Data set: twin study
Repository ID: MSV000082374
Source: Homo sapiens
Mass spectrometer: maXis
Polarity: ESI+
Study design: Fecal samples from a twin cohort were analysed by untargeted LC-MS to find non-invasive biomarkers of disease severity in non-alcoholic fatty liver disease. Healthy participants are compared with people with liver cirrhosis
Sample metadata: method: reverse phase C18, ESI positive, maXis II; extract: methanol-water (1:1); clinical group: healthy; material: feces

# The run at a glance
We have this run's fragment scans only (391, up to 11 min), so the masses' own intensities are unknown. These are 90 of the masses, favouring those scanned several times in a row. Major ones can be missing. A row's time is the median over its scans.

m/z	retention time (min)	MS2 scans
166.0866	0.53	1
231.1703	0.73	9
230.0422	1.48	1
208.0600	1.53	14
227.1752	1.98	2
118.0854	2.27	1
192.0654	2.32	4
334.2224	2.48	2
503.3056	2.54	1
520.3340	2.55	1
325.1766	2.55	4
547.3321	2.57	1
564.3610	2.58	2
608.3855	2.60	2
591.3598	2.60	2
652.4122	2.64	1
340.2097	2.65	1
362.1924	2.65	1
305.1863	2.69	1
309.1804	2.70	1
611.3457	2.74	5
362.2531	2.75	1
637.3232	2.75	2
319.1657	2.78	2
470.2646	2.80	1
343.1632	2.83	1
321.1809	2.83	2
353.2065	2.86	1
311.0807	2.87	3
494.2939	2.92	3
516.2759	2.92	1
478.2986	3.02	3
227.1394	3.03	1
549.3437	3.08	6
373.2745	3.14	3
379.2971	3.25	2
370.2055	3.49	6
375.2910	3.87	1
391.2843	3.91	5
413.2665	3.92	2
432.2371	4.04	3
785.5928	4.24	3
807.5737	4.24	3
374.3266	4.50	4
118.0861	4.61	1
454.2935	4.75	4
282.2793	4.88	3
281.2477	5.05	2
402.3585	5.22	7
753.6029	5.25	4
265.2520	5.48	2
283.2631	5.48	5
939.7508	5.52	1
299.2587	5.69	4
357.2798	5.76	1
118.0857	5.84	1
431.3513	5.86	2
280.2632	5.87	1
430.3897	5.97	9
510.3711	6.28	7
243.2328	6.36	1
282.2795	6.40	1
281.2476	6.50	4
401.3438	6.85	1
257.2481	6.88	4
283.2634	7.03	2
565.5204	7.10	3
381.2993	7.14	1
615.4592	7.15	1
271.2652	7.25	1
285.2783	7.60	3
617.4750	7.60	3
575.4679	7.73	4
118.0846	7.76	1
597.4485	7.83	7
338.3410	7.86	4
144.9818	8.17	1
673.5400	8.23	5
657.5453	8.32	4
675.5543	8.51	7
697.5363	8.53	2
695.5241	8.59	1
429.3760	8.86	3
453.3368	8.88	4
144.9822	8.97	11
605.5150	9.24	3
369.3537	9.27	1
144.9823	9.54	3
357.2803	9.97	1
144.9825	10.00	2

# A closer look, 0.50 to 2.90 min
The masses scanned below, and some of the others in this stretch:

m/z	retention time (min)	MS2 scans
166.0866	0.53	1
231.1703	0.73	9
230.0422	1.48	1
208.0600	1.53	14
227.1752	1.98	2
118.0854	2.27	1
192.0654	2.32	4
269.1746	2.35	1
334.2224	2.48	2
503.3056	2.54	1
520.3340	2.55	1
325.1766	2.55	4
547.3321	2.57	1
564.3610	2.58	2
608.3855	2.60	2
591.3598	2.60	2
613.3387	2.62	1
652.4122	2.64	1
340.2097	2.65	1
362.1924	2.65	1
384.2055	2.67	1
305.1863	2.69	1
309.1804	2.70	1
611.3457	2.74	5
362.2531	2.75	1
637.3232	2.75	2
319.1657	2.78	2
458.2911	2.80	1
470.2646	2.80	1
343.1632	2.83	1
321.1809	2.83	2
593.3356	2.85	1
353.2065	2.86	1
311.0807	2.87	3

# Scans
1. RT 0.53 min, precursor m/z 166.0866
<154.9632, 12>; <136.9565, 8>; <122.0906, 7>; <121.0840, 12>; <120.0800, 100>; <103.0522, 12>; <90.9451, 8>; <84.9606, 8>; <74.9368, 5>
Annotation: [M+H]+ of C9H11NO2, probably Phenylalanine, NC(Cc1ccccc1)C(=O)O. This scan alone may not settle the call. (p = 0.78).
Structure candidates for C9H11NO2 [M+H]+, most likely first: Phenylalanine, NC(Cc1ccccc1)C(=O)O 78%; other 22%
Assigned peaks: 120.0800 C8H10N+ phenylalanine immonium

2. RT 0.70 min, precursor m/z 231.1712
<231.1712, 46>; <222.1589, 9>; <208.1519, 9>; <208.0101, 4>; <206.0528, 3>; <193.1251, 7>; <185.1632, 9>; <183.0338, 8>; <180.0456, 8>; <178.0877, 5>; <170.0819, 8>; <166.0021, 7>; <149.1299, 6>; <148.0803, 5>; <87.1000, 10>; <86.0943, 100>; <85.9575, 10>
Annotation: Ion formula C11H23N2O3+; adduct and structure open. This scan alone may not settle the call. Some main peaks are unassigned, so the spectrum may be mixed.

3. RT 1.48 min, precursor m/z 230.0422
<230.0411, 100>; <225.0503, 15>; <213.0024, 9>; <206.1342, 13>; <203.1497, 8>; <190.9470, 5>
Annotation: Ion formula C10H9NNaO4+; adduct and structure open. Another ion of the same compound would help confirm this.

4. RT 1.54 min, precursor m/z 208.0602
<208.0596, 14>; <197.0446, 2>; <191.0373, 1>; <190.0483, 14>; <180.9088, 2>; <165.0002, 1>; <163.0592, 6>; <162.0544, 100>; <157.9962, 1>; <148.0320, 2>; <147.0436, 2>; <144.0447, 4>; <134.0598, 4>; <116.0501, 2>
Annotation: Likely formula C10H9NO4 ([M+H]+, ion C10H10NO4+). (p = 0.97).
Structure candidates for C10H9NO4 [M+H]+, most likely first: 2-(6-hydroxy-2-oxo-1,3-dihydroindol-3-yl)acetic acid, O=C(O)CC1C(=O)Nc2cc(O)ccc21 8%; 2-(7-hydroxy-2-oxo-1,3-dihydroindol-3-yl)acetic acid, O=C(O)CC1C(=O)Nc2c(O)cccc21 7%; 2-(5-hydroxy-2-oxo-1,3-dihydroindol-3-yl)acetic acid, O=C(O)CC1C(=O)Nc2ccc(O)cc21 (in silico) 5%; other 80%
Assigned peaks: 134.0598 C8H8NO+ (loss of C2H2O3); 144.0447 C9H6NO+ (loss of CH2O2 + H2O); 162.0544 C9H8NO2+ (loss of CH2O2); 190.0483 C10H8NO3+ (loss of H2O); 208.0596 C10H10NO4+ (precursor)

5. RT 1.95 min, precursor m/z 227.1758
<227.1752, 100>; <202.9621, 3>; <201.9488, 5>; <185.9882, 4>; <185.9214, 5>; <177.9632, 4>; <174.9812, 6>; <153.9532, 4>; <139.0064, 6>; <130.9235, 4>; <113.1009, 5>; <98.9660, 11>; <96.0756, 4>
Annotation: Ion formula probably C12H23N2O2+. This scan alone may not settle the call.

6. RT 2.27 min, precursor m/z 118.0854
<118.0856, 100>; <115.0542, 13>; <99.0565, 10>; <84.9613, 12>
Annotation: Ion formula probably C5H12NO2+. This scan alone may not settle the call.

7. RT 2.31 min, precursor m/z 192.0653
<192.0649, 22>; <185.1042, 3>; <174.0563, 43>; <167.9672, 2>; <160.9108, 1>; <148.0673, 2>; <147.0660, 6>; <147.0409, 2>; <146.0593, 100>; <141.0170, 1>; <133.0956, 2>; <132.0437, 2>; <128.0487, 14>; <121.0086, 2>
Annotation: Tentatively (2-oxo-2,3-dihydro-1H-indol-3-yl)acetic acid, O=C(O)CC1C(O)=Nc2ccccc21 (C10H9NO3, [M+H]+). This scan alone may not settle the call. (p = 0.57).
Structure candidates for C10H9NO3 [M+H]+, most likely first: (2-oxo-2,3-dihydro-1H-indol-3-yl)acetic acid, O=C(O)CC1C(O)=Nc2ccccc21 57%; 5-hydroxyindole-3-acetic acid, O=C(O)Cc1c[nH]c2ccc(O)cc12 4%; other 39%
Assigned peaks: 128.0487 C9H6N+ (loss of CH2O2 + H2O); 146.0593 C9H8NO+ (loss of CH2O2); 192.0649 C10H10NO3+ (precursor)

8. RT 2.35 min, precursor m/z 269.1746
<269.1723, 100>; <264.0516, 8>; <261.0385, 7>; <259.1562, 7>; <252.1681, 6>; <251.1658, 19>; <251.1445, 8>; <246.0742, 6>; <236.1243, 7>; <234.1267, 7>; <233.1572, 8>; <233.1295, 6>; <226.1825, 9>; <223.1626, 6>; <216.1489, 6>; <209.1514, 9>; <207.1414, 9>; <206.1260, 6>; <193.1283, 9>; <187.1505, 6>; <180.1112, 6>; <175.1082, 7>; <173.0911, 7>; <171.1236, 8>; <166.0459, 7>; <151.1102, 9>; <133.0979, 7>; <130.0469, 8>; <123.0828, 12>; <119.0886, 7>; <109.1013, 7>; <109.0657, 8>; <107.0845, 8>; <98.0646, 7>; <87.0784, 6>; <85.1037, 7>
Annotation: Likely formula C15H24O4 ([M+H]+, ion C15H25O4+).

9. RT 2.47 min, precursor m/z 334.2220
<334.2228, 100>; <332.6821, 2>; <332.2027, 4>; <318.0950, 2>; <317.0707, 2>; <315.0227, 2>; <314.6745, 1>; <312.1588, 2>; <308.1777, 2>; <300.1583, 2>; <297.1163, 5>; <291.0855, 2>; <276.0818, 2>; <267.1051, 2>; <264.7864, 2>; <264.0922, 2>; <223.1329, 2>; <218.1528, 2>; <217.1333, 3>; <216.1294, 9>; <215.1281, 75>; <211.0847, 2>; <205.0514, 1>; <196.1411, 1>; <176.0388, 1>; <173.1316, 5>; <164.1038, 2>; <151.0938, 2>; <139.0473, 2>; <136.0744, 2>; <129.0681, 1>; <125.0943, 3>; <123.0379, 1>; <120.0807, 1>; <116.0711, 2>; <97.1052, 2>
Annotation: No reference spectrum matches. Formula candidates: C16H32NO6+, score 0.41.

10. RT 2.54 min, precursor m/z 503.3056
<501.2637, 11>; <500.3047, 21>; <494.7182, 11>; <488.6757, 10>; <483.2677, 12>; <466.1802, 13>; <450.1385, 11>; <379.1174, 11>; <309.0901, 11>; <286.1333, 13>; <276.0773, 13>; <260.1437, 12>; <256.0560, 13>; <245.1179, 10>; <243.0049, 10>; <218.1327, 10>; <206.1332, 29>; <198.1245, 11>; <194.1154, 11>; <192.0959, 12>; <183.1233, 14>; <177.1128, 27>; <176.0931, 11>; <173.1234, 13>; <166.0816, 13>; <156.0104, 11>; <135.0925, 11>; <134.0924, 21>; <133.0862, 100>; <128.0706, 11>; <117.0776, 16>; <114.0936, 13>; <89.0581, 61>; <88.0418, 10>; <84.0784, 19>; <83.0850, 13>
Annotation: [M+H]+ of C22H46O12, probably undecaethylene glycol, OCCOCCOCCOCCOCCOCCOCCOCCOCCOCCOCCO. Some main peaks are unassigned, so the spectrum may be mixed.

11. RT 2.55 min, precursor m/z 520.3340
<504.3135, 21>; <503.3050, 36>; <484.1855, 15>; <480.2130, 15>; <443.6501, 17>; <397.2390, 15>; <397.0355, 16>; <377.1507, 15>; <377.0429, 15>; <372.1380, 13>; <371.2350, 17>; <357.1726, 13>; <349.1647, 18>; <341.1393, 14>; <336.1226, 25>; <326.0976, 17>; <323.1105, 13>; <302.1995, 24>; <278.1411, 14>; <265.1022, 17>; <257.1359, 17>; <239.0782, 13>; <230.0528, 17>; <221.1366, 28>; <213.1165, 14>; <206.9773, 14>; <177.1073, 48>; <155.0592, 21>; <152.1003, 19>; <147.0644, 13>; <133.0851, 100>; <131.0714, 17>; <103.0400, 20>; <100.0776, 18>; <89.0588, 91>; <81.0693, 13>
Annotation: Comes out with scan 10, and together they fit one molecule, C22H46O12, as [M+H]+ there and [M+NH4]+ here. [M+NH4]+ of C22H46O12, probably undecaethylene glycol, OCCOCCOCCOCCOCCOCCOCCOCCOCCOCCOCCO.

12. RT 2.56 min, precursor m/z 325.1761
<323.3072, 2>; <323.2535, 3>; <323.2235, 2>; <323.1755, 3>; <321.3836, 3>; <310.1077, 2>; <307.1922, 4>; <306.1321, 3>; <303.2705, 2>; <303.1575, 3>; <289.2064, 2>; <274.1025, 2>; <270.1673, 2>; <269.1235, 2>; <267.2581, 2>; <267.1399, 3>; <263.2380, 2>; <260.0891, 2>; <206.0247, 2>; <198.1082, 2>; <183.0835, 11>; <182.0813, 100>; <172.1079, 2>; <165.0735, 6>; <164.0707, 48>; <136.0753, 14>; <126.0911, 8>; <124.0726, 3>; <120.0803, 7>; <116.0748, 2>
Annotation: Likely formula C16H24N2O5 ([M+H]+, ion C16H25N2O5+). This scan alone may not settle the call. (p = 0.73).
Assigned peaks: 120.0803 C8H10N+; 126.0911 C7H12NO+; 136.0753 C8H10NO+; 164.0707 C9H10NO2+; 182.0813 C9H12NO3+

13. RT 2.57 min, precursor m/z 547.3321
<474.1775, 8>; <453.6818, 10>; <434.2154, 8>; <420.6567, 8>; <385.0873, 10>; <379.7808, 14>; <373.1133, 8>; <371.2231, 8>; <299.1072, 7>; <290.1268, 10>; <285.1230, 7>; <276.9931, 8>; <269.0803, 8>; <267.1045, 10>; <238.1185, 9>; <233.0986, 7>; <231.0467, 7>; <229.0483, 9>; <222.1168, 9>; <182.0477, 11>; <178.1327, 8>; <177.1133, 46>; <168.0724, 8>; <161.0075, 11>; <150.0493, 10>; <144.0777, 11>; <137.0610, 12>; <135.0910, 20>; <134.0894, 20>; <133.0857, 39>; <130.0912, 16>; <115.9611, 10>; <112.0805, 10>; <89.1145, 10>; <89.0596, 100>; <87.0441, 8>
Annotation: [M+H]+ of C24H50O13, probably dodecaethylene glycol, OCCOCCOCCOCCOCCOCCOCCOCCOCCOCCOCCOCCO. (p = 0.78). Class: Organooxygen compounds.
Structure candidates for C24H50O13 [M+H]+, most likely first: dodecaethylene glycol, OCCOCCOCCOCCOCCOCCOCCOCCOCCOCCOCCOCCO 78%; other 22%
Assigned peaks: 87.0441 C4H7O2+; 89.0596 C4H9O2+ (*CCOCCO); 133.0857 C6H13O3+ (*CCOCCOCCO); 161.0075 C5H5O6+; 229.0483 C13H9O4+

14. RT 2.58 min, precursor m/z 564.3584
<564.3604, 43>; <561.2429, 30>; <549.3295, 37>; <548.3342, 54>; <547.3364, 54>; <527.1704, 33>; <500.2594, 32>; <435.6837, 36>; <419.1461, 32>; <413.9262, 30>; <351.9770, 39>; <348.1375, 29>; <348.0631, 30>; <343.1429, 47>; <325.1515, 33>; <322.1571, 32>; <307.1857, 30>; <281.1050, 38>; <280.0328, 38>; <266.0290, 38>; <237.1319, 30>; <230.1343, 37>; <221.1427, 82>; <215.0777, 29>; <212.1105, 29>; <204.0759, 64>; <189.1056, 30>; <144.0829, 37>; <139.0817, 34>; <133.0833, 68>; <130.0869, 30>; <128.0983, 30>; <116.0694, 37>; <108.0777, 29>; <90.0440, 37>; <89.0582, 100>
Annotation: Elutes with scan 13, and together they fit one molecule, C24H50O13, as [M+H]+ there and [M+NH4]+ here. That would make the ion C24H54NO13+.

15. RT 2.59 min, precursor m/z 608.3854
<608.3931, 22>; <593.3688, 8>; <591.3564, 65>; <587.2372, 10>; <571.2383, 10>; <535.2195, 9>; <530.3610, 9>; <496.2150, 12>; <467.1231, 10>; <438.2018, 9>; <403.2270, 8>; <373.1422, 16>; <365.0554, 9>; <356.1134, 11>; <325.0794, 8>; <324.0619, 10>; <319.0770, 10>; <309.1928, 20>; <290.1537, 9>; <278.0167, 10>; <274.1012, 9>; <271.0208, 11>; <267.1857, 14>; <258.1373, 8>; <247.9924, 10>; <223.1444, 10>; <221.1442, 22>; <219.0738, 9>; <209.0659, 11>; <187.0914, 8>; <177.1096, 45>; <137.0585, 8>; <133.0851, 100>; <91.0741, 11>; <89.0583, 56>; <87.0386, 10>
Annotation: [M+NH4]+ of C26H54O14, probably HO-PEG13-OH, OCCOCCOCCOCCOCCOCCOCCOCCOCCOCCOCCOCCOCCO. This scan alone may not settle the call. (p = 0.79).
Structure candidates for C26H54O14 [M+NH4]+, most likely first: HO-PEG13-OH, OCCOCCOCCOCCOCCOCCOCCOCCOCCOCCOCCOCCOCCO 79%; other 21%
Assigned peaks: 91.0741 C4H11O2+ (*CCOCCO); 133.0851 C6H13O3+ (*CCOCCOCCO); 137.0585 C8H9O2+; 209.0659 C7H13O7+; 290.1537 C20H20NO+; 309.1928 C17H27NO4+•; 591.3564 C26H55O14+ (loss of NH3)

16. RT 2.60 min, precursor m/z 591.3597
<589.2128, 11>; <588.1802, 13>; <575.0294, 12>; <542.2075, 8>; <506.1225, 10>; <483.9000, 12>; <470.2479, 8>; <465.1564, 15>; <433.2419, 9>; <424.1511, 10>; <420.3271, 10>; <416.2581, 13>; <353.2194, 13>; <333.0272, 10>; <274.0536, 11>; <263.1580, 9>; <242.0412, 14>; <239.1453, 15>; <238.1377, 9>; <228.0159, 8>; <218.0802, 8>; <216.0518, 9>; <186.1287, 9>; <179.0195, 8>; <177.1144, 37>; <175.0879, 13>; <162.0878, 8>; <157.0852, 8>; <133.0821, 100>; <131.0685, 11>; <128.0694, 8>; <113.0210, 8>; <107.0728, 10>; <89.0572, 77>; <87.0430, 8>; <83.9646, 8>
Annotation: Comes out with scan 15, and the two masses fit one molecule, C26H54O14, as [M+NH4]+ there and [M+H]+ here. That would make the ion C26H55O14+.

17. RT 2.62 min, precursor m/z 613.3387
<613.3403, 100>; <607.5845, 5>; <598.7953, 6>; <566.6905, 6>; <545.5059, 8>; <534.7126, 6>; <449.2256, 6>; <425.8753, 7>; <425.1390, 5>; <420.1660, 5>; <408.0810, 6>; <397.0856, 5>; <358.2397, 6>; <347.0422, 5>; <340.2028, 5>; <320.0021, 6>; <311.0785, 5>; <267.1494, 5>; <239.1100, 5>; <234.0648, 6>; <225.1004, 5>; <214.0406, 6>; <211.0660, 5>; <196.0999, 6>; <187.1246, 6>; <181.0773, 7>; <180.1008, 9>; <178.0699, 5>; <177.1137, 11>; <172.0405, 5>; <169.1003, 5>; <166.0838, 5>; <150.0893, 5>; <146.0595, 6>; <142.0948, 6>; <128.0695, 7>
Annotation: Comes out with scan 15, and the two masses fit one molecule, C26H54O14, as [M+NH4]+ there and [M+Na]+ here. That would make the ion C26H54NaO14+.

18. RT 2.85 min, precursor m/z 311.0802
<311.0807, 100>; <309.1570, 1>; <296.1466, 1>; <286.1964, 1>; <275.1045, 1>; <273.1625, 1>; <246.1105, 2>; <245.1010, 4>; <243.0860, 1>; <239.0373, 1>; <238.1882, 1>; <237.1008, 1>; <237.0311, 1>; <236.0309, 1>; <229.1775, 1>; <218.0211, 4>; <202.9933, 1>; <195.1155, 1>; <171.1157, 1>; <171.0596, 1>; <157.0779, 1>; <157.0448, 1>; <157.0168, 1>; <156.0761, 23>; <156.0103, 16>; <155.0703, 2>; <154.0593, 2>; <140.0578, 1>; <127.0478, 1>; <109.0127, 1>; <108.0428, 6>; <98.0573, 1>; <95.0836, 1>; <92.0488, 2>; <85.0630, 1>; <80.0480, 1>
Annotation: Level 3: C12H14N4O4S | [M+H]+ | Sulfadimethoxine or isomer | COc1cc(NS(=O)(=O)c2ccc(N)cc2)nc(OC)n1 Could also be Sulfadoxine (COc1ncnc(NS(=O)(=O)c2ccc(N)cc2)c1OC). (Benzene and substituted derivatives).
Assigned peaks: 92.0488 C6H6N+; 108.0428 C4H4N4+•; 155.0703 C8H11O3+; 156.0103 C6H6NO2S+; 156.0761 C6H10N3O2+; 218.0211 C6H8N3O4S+ (loss of C6H7N); 245.1010 C12H13N4O2+ (loss of H2O2S); 311.0807 C12H15N4O4S+ (precursor)

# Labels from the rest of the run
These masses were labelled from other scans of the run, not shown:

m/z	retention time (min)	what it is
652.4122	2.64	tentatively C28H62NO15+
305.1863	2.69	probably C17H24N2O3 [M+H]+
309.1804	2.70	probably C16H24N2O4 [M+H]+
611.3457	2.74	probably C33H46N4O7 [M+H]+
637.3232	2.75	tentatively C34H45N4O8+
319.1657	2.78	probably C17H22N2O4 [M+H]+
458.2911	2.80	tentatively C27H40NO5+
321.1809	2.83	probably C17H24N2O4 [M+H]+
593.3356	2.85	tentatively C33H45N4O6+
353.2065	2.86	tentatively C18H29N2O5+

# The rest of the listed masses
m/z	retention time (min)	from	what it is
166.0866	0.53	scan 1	likely Phenylalanine, C9H11NO2 [M+H]+
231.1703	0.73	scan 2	probably C11H23N2O3+ (the spectrum may be mixed)
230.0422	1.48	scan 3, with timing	probably [M+Na]+ of the molecule that gives 208.0600 (C10H9NO4)
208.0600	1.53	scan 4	probably C10H9NO4 [M+H]+
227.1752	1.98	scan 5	tentatively C12H23N2O2+
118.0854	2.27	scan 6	tentatively C5H12NO2+
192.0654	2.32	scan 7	tentatively (2-oxo-2,3-dihydro-1H-indol-3-yl)acetic acid, C10H9NO3 [M+H]+
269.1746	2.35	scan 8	probably C15H24O4 [M+H]+
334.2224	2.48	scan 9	unassigned
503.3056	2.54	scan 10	likely undecaethylene glycol, C22H46O12 [M+H]+ (the spectrum may be mixed), usually a lab contaminant
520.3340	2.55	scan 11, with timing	probably [M+NH4]+ of the molecule that gives 503.3056 (likely undecaethylene glycol), usually a lab contaminant
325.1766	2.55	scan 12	probably C16H24N2O5 [M+H]+
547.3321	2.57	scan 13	likely dodecaethylene glycol, C24H50O13 [M+H]+, usually a lab contaminant
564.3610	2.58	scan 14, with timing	probably [M+NH4]+ of the molecule that gives 547.3321 (likely dodecaethylene glycol), usually a lab contaminant
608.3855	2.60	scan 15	likely HO-PEG13-OH, C26H54O14 [M+NH4]+, usually a lab contaminant
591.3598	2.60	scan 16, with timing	probably [M+H]+ of the molecule that gives 608.3855 (likely HO-PEG13-OH), usually a lab contaminant
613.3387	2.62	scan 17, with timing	probably [M+Na]+ of the molecule that gives 608.3855 (likely HO-PEG13-OH), usually a lab contaminant
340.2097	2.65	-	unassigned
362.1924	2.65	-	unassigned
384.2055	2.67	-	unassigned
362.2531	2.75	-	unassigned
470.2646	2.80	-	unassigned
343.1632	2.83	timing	probably [M+Na]+ of the molecule that gives 321.1809 (C17H24N2O4)
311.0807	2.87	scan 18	tentatively Sulfadimethoxine or an isomer, C12H14N4O4S [M+H]+, often an added standard

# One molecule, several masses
- At 1.53 min, 2 masses probably come from one molecule, C10H9NO4: 208.0600 [M+H]+ and 230.0422 [M+Na]+.
- At 2.54 min, 2 masses probably come from one molecule, likely undecaethylene glycol (C22H46O12), usually a lab contaminant: 503.3056 [M+H]+ and 520.3340 [M+NH4]+.
- At 2.57 min, 2 masses probably come from one molecule, likely dodecaethylene glycol (C24H50O13), usually a lab contaminant: 547.3321 [M+H]+ and 564.3610 [M+NH4]+.
- At 2.60 min, 3 masses probably come from one molecule, likely HO-PEG13-OH (C26H54O14), usually a lab contaminant: 608.3855 [M+NH4]+, 591.3598 [M+H]+ and 613.3387 [M+Na]+.
- At 2.83 min, 2 masses probably come from one molecule, C17H24N2O4: 321.1809 [M+H]+ and 343.1632 [M+Na]+.